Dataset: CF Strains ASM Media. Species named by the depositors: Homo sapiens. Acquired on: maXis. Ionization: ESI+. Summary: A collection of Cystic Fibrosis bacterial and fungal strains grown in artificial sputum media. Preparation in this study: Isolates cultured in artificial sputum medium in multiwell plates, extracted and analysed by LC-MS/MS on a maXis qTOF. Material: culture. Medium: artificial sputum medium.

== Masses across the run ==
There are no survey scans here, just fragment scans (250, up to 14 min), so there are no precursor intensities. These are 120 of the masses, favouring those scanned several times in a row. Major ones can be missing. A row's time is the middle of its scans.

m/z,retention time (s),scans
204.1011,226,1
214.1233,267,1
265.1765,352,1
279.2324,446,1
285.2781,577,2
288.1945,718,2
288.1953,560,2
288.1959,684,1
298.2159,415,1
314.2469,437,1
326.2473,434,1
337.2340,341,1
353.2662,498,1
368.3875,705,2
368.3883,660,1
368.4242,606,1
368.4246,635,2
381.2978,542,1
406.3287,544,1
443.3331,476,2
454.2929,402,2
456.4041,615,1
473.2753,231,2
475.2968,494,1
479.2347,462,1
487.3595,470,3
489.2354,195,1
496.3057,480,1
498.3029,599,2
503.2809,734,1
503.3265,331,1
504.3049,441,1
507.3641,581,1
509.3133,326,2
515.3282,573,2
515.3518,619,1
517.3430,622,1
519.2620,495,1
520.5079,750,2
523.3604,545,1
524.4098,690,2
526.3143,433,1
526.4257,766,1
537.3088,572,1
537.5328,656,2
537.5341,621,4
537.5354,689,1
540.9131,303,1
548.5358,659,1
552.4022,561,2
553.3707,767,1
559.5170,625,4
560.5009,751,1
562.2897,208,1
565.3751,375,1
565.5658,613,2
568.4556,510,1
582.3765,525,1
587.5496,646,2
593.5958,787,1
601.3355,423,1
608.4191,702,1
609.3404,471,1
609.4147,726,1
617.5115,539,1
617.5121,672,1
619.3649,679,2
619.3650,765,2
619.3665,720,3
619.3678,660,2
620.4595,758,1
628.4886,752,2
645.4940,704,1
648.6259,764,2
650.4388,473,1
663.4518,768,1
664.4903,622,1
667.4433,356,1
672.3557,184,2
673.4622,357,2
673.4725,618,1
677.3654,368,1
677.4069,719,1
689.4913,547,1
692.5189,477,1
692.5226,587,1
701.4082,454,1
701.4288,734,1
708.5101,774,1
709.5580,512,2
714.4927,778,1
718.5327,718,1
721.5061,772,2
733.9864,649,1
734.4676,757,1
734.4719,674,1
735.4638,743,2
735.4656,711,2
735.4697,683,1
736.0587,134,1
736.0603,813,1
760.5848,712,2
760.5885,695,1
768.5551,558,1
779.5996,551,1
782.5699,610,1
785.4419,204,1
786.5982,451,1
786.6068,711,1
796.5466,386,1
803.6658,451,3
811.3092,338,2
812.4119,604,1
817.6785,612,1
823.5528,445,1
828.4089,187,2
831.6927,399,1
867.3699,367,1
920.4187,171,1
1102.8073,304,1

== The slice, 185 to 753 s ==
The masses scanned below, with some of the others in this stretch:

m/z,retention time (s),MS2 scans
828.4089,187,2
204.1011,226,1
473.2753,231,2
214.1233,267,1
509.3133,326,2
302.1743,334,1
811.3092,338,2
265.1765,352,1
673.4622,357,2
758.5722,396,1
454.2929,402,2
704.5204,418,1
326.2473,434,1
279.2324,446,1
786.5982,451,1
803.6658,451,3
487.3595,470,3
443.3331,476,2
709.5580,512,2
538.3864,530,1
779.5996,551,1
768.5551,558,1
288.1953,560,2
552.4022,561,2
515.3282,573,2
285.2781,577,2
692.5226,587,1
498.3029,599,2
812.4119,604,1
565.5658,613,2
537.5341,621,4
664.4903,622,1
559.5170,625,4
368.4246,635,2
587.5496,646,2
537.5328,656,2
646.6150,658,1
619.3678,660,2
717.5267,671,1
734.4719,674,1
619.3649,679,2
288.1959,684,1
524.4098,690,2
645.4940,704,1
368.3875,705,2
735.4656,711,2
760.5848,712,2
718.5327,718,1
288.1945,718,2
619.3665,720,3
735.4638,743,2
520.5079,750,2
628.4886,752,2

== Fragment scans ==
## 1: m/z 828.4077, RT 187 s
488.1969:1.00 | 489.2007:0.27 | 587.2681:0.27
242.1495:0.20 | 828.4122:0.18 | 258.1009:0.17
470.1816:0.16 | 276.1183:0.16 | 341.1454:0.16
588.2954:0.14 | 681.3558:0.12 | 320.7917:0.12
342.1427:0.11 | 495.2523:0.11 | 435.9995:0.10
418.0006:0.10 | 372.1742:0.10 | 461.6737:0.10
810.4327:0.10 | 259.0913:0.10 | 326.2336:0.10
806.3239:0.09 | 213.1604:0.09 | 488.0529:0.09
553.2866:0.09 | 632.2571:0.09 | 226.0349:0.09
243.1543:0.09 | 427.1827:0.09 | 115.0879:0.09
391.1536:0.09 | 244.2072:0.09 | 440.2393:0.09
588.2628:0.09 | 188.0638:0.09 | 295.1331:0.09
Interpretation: Fragments with one fitting formula: 115.0879 C5H11N2O+.

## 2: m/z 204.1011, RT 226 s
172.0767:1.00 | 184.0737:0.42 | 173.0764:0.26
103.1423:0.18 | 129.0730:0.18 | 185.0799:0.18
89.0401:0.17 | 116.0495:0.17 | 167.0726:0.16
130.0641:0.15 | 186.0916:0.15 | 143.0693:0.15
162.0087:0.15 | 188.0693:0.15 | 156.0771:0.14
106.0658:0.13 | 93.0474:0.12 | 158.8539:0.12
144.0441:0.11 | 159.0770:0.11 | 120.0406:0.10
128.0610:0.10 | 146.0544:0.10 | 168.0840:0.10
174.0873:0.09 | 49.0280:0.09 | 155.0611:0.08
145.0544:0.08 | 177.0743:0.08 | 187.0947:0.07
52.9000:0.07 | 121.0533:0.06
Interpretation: Precursor loses H2O to 186.0916. Fragments with one fitting formula: 116.0495 C8H6N+, 106.0658 C7H8N+.

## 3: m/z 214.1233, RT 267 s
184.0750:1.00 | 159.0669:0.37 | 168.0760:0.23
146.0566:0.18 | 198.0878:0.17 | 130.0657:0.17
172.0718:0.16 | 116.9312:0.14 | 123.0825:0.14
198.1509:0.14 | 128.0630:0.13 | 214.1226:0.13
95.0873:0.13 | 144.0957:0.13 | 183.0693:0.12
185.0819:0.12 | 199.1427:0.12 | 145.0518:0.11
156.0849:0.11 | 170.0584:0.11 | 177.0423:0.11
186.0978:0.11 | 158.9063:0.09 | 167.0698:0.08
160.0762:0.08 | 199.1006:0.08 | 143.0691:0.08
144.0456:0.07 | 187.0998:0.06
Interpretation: Ranked ion formulas (unconfirmed): C14H16NO+, score 0.76. If right, neutral C14H15NO, [M+H]+. Assuming C14H16NO+: peaks explained: 184.0750 C12H10NO+, 160.0762 C10H10NO+, 144.0456 C9H6NO+, 130.0657 C9H8N+.

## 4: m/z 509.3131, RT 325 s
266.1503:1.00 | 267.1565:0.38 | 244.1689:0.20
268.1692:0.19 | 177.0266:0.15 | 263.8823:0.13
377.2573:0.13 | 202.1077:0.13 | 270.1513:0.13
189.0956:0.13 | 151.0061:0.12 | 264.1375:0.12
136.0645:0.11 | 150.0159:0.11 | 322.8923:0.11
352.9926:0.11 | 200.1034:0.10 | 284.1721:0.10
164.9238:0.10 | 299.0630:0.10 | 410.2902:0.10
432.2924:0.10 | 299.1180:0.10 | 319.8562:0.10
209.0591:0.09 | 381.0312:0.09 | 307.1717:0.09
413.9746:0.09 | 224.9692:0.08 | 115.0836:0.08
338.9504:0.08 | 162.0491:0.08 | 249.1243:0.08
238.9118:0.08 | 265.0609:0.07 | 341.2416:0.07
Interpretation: The ion is C32H42N2NaO2+. This ion alone may not settle the call. Estimated probability 0.90.
Assigned peaks: 200.1034 = C11H15NNaO+; 249.1243 = C16H18NaO+; 265.0609 = C18H10NaO+; 266.1503 = C16H21NNaO+; 307.1717 = C21H23O2+; 432.2924 = C29H38NO2+ (C3H4NNa lost)

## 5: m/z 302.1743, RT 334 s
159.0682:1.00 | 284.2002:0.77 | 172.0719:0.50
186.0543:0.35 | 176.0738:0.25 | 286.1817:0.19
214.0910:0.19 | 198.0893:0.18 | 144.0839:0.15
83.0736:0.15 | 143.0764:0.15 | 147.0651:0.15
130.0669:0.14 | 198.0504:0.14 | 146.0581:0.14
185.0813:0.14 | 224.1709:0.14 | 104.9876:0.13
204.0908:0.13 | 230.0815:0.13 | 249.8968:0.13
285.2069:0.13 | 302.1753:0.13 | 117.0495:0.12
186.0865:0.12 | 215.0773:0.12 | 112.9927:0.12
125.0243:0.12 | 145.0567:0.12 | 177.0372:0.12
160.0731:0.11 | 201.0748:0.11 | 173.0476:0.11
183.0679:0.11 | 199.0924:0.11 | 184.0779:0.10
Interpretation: Ion formula probably C18H24NO3+. Some main peaks are unassigned, so the spectrum may be mixed.

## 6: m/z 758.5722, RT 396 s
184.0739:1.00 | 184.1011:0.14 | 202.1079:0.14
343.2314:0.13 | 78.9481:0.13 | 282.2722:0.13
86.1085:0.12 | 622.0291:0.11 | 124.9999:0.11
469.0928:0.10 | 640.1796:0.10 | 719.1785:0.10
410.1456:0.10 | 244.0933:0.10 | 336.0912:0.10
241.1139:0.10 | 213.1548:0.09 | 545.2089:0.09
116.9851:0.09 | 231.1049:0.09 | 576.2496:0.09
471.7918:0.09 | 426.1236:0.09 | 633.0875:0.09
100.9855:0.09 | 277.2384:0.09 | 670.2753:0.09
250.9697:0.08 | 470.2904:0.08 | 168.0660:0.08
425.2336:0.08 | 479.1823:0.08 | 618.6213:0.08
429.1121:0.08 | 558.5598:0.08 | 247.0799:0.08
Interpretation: Fragments are those of a phosphatidylcholine. Mass fits PC 34:2, C42H80NO8P, as [M+H]+. Only the total of carbons and double bonds is known.
Assigned peaks: 124.9999 = C2H6O4P+; 168.0660 = C8H10NO3+; 184.0739 = C5H15NO4P+; 202.1079 = C9H16NO4+; 244.0933 = C7H19NO6P+; 277.2384 = C15H33O4+; 425.2336 = C19H38O8P+; 470.2904 = C21H45NO8P+; 558.5598 = C38H72NO+; 618.6213 = C41H80NO2+

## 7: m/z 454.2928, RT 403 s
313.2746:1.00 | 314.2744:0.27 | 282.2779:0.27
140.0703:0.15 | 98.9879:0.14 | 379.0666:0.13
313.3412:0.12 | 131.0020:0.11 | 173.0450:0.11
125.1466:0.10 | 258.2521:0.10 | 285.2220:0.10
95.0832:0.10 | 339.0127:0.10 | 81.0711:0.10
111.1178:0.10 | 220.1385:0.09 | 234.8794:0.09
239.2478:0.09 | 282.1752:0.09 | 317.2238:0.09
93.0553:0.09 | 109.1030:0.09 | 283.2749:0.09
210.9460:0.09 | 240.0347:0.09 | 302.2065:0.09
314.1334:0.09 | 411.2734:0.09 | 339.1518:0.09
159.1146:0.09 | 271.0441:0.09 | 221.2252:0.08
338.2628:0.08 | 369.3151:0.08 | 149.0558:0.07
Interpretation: Level 3: LPE 16:0 | C21H44NO7P | [M+H]+.
Assigned peaks: 81.0711 = C6H9+; 93.0553 = C3H9O3+; 111.1178 = C8H15+; 140.0703 = C7H10NO2+; 221.2252 = C16H29+; 282.2779 = C18H36NO+; 285.2220 = C20H29O+; 313.2746 = C19H37O3+; 317.2238 = C17H34O3P+

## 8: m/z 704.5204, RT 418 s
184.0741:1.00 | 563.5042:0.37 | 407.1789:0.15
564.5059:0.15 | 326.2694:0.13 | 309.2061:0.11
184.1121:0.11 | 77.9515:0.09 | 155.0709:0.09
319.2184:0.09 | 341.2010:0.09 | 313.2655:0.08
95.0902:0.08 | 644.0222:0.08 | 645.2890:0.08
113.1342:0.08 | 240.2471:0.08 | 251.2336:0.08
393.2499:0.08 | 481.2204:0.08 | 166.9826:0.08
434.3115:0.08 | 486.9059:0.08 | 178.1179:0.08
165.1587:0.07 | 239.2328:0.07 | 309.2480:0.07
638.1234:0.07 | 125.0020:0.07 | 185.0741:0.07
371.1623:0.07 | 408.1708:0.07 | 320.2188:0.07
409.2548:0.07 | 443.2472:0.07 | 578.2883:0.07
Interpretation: Ion formula probably C38H75NO8P+. Estimated probability 0.81. Class: Glycerophospholipids.
Assigned peaks: 155.0709 = C8H11O3+; 184.0741 = C5H15NO4P+; 184.1121 = C13H14N+; 309.2061 = C18H29O4+; 326.2694 = C19H36NO3+; 563.5042 = C36H67O4+

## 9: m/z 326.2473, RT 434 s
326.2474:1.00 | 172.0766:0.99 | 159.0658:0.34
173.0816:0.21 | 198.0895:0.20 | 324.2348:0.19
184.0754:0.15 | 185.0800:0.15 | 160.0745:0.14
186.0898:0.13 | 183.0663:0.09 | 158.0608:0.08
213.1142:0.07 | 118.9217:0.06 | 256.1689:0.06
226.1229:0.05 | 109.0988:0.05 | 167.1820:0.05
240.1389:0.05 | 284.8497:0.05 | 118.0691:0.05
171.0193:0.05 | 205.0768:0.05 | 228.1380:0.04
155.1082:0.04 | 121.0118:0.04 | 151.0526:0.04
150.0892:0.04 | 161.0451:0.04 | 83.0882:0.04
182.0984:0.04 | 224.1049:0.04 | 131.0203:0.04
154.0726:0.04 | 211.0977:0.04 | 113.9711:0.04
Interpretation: Ion C22H32NO+, likely [M+H]+ of C22H31NO; structure open. Estimated probability 0.91. Class: Quinolines and derivatives.
Assigned peaks: 158.0608 = C10H8NO+; 160.0745 = C10H10NO+; 172.0766 = C11H10NO+; 184.0754 = C12H10NO+; 186.0898 = C12H12NO+; 226.1229 = C15H16NO+; 228.1380 = C15H18NO+ (C7H14 lost); 240.1389 = C16H18NO+ (C6H14 lost); 256.1689 = C17H22NO+ (C5H10 lost); 326.2474 = C22H32NO+ precursor

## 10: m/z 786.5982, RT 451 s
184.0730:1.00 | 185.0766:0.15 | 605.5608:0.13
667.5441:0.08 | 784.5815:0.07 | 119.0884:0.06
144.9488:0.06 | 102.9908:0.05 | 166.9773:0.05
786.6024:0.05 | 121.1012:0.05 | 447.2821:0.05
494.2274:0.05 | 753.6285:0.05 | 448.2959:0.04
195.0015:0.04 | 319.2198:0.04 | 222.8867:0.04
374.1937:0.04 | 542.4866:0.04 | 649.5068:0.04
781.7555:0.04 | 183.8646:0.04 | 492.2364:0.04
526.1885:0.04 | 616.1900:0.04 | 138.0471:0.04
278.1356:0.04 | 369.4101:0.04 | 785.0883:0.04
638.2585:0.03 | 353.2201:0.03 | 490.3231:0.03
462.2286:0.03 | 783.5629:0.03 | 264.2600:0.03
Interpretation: [M+H]+ of PC 36:2, C44H84NO8P (rule-based lipid annotation).
Assigned peaks: 121.1012 = C9H13+; 184.0730 = C5H15NO4P+; 667.5441 = C40H76O5P+; 786.6024 = C44H85NO8P+ precursor

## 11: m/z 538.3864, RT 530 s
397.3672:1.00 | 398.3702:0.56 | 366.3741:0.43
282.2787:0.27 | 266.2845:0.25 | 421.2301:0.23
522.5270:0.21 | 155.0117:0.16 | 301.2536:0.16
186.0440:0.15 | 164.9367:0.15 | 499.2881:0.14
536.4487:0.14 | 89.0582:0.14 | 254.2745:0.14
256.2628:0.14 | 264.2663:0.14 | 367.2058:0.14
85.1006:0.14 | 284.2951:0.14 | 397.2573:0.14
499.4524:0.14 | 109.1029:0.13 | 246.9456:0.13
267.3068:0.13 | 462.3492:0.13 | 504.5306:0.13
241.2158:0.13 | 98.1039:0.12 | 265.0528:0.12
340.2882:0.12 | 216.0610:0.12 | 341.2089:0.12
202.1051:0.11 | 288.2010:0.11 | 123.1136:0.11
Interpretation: lysophosphatidylethanolamine; LPE 22:0; C27H56NO7P; [M+H]+. Branching and the place of the chain on the backbone are not determined.
Assigned peaks: 85.1006 = C6H13+; 241.2158 = C15H29O2+; 256.2628 = C16H34NO+; 266.2845 = C18H36N+; 267.3068 = C19H39+; 282.2787 = C18H36NO+; 284.2951 = C18H38NO+; 341.2089 = C15H34O6P+; 366.3741 = C24H48NO+; 397.3672 = C25H49O3+

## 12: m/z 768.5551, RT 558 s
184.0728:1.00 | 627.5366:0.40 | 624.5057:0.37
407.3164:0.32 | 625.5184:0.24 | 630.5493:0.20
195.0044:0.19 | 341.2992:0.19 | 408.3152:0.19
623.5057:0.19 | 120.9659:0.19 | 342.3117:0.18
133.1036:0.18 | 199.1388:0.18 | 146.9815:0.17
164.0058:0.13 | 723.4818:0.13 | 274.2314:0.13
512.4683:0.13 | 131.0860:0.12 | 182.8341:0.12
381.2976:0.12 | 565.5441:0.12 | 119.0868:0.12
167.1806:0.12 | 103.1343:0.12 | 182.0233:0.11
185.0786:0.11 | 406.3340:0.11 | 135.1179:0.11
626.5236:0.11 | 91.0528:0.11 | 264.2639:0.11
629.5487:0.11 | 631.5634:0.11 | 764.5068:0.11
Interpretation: Ion formula probably C43H79NO8P+. Estimated probability 0.74. Class: Glycerophospholipids.
Assigned peaks: 119.0868 = C9H11+; 131.0860 = C10H11+; 135.1179 = C10H15+; 167.1806 = C12H23+; 184.0728 = C5H15NO4P+; 195.0044 = C5H8O6P+; 381.2976 = C23H41O4+; 406.3340 = C25H44NO3+; 407.3164 = C25H43O4+; 512.4683 = C31H62NO4+; 627.5366 = C41H71O4+; 629.5487 = C41H73O4+; 630.5493 = C40H72NO4+

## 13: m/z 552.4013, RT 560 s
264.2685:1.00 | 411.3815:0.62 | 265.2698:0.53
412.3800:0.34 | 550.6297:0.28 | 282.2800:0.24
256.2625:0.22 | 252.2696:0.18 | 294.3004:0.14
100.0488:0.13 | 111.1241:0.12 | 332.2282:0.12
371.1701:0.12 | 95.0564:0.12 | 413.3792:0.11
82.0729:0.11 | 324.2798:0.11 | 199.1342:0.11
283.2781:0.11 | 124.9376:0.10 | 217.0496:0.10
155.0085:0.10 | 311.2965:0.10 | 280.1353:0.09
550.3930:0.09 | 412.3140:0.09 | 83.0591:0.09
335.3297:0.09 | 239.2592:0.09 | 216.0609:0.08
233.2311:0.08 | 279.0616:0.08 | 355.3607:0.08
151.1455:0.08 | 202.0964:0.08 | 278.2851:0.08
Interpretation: Fragments are those of a lysophosphatidylethanolamine. Mass fits LPE 23:0, C28H58NO7P, as [M+H]+.
Assigned peaks: 199.1342 = C11H19O3+; 252.2696 = C17H34N+; 256.2625 = C16H34NO+; 264.2685 = C18H34N+; 278.2851 = C19H36N+; 282.2800 = C18H36NO+; 311.2965 = C20H39O2+; 335.3297 = C23H43O+; 411.3815 = C26H51O3+; 412.3800 = C25H50NO3+

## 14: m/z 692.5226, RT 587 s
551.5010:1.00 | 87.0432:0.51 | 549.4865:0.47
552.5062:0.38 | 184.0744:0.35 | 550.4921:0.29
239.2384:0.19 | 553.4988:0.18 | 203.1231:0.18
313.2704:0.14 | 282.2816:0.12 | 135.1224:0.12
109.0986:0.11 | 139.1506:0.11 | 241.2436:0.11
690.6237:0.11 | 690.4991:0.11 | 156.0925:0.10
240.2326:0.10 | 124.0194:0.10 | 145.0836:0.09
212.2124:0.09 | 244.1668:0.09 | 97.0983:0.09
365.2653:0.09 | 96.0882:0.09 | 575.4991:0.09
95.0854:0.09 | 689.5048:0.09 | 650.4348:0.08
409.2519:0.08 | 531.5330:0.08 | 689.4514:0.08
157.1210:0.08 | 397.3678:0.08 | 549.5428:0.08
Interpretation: The ion is C37H75NO8P+. Estimated probability 1.00. Class: Glycerophospholipids.
Assigned peaks: 87.0432 = C4H7O2+; 95.0854 = C7H11+; 157.1210 = C9H17O2+; 239.2384 = C16H31O+; 240.2326 = C15H30NO+; 282.2816 = C18H36NO+; 397.3678 = C25H49O3+; 549.4865 = C35H65O4+; 550.4921 = C31H69NO4P+; 551.5010 = C35H67O4+

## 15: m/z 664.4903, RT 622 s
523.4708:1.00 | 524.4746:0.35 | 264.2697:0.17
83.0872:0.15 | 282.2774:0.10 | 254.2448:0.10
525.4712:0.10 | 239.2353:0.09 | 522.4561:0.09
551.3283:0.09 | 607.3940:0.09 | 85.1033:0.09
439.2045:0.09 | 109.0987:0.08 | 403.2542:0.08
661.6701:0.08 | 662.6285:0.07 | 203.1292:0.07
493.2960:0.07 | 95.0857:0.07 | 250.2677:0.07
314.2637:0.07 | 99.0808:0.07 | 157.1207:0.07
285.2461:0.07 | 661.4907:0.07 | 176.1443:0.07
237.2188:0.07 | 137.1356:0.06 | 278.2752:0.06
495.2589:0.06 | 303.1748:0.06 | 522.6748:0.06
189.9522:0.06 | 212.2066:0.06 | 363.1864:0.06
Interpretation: Level 3: PE 30:0 | C35H70NO8P | [M+H]+.
Assigned peaks: 95.0857 = C7H11+; 99.0808 = C6H11O+; 176.1443 = C12H18N+; 203.1292 = C10H19O4+; 239.2353 = C16H31O+; 264.2697 = C18H34N+; 282.2774 = C18H36NO+; 303.1748 = C22H23O+; 493.2960 = C24H46O8P+; 523.4708 = C33H63O4+

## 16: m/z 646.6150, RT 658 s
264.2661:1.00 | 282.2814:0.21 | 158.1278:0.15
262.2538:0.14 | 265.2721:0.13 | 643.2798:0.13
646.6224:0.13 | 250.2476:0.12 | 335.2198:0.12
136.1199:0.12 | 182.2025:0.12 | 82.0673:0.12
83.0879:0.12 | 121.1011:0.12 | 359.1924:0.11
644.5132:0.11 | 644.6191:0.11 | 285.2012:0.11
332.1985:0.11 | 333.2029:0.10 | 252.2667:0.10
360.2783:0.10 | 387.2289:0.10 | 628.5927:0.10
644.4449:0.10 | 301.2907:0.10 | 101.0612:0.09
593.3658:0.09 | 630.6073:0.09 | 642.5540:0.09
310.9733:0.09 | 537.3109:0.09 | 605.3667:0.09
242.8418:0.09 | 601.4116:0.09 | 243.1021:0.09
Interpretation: [M+H]+ of Cer 18:1;O2/24:2, C42H79NO3 (rule-based lipid annotation).
Assigned peaks: 121.1011 = C9H13+; 252.2667 = C17H34N+; 262.2538 = C18H32N+; 282.2814 = C18H36NO+; 301.2907 = C22H37+

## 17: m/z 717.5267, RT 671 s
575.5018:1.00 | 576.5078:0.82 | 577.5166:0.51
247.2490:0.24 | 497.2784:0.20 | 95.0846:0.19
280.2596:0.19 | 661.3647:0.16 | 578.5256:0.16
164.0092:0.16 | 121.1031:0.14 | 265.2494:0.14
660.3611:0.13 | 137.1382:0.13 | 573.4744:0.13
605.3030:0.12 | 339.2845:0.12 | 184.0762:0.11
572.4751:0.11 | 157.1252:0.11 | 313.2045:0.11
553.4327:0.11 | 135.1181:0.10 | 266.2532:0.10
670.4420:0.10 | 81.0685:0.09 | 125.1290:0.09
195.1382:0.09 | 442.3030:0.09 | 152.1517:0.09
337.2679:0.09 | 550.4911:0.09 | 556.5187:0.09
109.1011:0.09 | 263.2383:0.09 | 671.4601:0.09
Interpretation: Ion formula probably C39H75NO8P+. The selected precursor is its M+1 isotope peak. Estimated probability 0.84.

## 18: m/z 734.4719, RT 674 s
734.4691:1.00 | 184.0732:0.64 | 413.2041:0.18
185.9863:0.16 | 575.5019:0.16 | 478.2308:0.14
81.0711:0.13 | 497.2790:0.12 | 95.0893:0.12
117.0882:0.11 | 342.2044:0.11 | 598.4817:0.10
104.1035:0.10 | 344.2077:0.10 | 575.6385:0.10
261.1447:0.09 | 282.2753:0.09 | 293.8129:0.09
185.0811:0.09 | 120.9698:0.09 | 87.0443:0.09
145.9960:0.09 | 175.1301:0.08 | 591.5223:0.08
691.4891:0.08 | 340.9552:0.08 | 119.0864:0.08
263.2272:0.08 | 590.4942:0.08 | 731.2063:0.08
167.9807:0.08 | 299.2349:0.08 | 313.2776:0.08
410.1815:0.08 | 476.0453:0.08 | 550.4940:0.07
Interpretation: The ion is best explained as C41H69NO8P+.
Assigned peaks: 81.0711 = C6H9+; 87.0443 = C4H7O2+; 119.0864 = C9H11+; 120.9698 = C2H2O4P+; 184.0732 = C5H15NO4P+; 185.0811 = C9H13O4+; 299.2349 = C21H31O+; 575.5019 = C37H67O4+; 590.4942 = C40H64NO2+; 598.4817 = C38H64NO4+; 734.4691 = C41H69NO8P+ precursor

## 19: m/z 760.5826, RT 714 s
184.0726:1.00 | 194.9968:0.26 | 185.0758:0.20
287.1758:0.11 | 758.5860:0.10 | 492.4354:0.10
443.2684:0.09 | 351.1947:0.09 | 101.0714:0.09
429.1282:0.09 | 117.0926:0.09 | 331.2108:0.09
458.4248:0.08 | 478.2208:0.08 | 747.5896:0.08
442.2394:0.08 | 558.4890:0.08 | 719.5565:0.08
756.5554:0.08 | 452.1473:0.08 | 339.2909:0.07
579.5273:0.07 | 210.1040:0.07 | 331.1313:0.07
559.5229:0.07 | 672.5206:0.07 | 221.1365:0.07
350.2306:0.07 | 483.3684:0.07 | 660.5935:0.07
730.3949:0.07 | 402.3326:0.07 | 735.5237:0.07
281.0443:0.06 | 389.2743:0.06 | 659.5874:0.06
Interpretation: phosphatidylcholine; PC 34:1; C42H82NO8P; [M+H]+.
Assigned peaks: 184.0726 = C5H15NO4P+; 287.1758 = C15H28O3P+; 339.2909 = C21H39O3+; 660.5935 = C42H78NO4+; 719.5565 = C40H80O8P+ (C2H3N lost)

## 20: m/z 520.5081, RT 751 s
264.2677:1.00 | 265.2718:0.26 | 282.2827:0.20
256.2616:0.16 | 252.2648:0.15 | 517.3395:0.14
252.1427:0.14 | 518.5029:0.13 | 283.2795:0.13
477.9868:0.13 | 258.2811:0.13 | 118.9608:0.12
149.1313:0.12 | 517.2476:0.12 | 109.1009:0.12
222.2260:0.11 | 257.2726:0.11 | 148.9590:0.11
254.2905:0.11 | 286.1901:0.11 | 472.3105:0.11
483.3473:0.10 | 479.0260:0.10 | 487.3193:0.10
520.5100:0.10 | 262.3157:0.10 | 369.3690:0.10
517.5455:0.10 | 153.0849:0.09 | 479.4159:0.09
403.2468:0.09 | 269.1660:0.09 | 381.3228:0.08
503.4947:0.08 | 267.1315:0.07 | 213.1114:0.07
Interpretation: The fragments point to ceramide: Cer 18:1;O2/16:0, C34H67NO3, [M+H-H2O]+.
Assigned peaks: 109.1009 = C8H13+; 149.1313 = C11H17+; 256.2616 = C16H34NO+; 258.2811 = C16H36NO+; 264.2677 = C18H34N+; 520.5100 = C34H66NO2+ precursor

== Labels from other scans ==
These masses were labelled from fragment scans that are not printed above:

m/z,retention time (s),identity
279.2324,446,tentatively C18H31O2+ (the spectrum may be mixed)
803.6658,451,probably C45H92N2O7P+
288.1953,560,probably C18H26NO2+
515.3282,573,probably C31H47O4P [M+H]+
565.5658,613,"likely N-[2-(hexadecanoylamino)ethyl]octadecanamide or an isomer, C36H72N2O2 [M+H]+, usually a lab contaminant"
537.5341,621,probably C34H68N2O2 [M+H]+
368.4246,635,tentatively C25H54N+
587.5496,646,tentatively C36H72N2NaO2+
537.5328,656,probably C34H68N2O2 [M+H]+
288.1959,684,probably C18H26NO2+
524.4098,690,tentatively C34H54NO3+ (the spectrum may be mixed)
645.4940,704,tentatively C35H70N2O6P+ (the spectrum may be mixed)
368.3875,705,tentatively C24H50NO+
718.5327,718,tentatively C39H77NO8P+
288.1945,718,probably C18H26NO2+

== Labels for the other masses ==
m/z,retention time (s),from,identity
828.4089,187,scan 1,no label
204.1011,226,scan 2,no label
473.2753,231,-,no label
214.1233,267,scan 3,no label
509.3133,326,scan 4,probably C32H42N2NaO2+
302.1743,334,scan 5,tentatively C18H24NO3+ (the spectrum may be mixed)
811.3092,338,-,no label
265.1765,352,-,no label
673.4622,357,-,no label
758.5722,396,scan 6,"PC 34:2, C42H80NO8P [M+H]+"
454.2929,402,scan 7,"LPE 16:0, C21H44NO7P [M+H]+"
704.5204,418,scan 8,tentatively C38H75NO8P+
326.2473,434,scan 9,probably C22H31NO [M+H]+
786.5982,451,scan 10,"PC 36:2, C44H84NO8P [M+H]+"
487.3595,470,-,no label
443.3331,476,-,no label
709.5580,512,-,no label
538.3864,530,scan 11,"LPE 22:0, C27H56NO7P [M+H]+"
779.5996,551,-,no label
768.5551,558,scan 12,tentatively C43H79NO8P+
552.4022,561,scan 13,"LPE 23:0, C28H58NO7P [M+H]+"
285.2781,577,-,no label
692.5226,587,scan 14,C37H75NO8P+
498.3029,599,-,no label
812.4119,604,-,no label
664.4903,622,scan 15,"PE 30:0, C35H70NO8P [M+H]+"
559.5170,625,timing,probably [M+Na]+ of the molecule that gives 537.5341 (C34H68N2O2)
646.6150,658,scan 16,"Cer 18:1;O2/24:2, C42H79NO3 [M+H]+"
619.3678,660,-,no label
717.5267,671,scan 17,perhaps an isotope peak of C39H75NO8P+
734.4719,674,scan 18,C41H69NO8P+
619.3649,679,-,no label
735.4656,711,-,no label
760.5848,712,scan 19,"PC 34:1, C42H82NO8P [M+H]+"
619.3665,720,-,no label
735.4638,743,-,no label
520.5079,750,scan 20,"Cer 18:1;O2/16:0, C34H67NO3 [M+H-H2O]+"
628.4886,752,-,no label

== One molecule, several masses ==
- At 621 s, 2 masses probably come from one molecule, C34H68N2O2: 537.5341 [M+H]+ and 559.5170 [M+Na]+.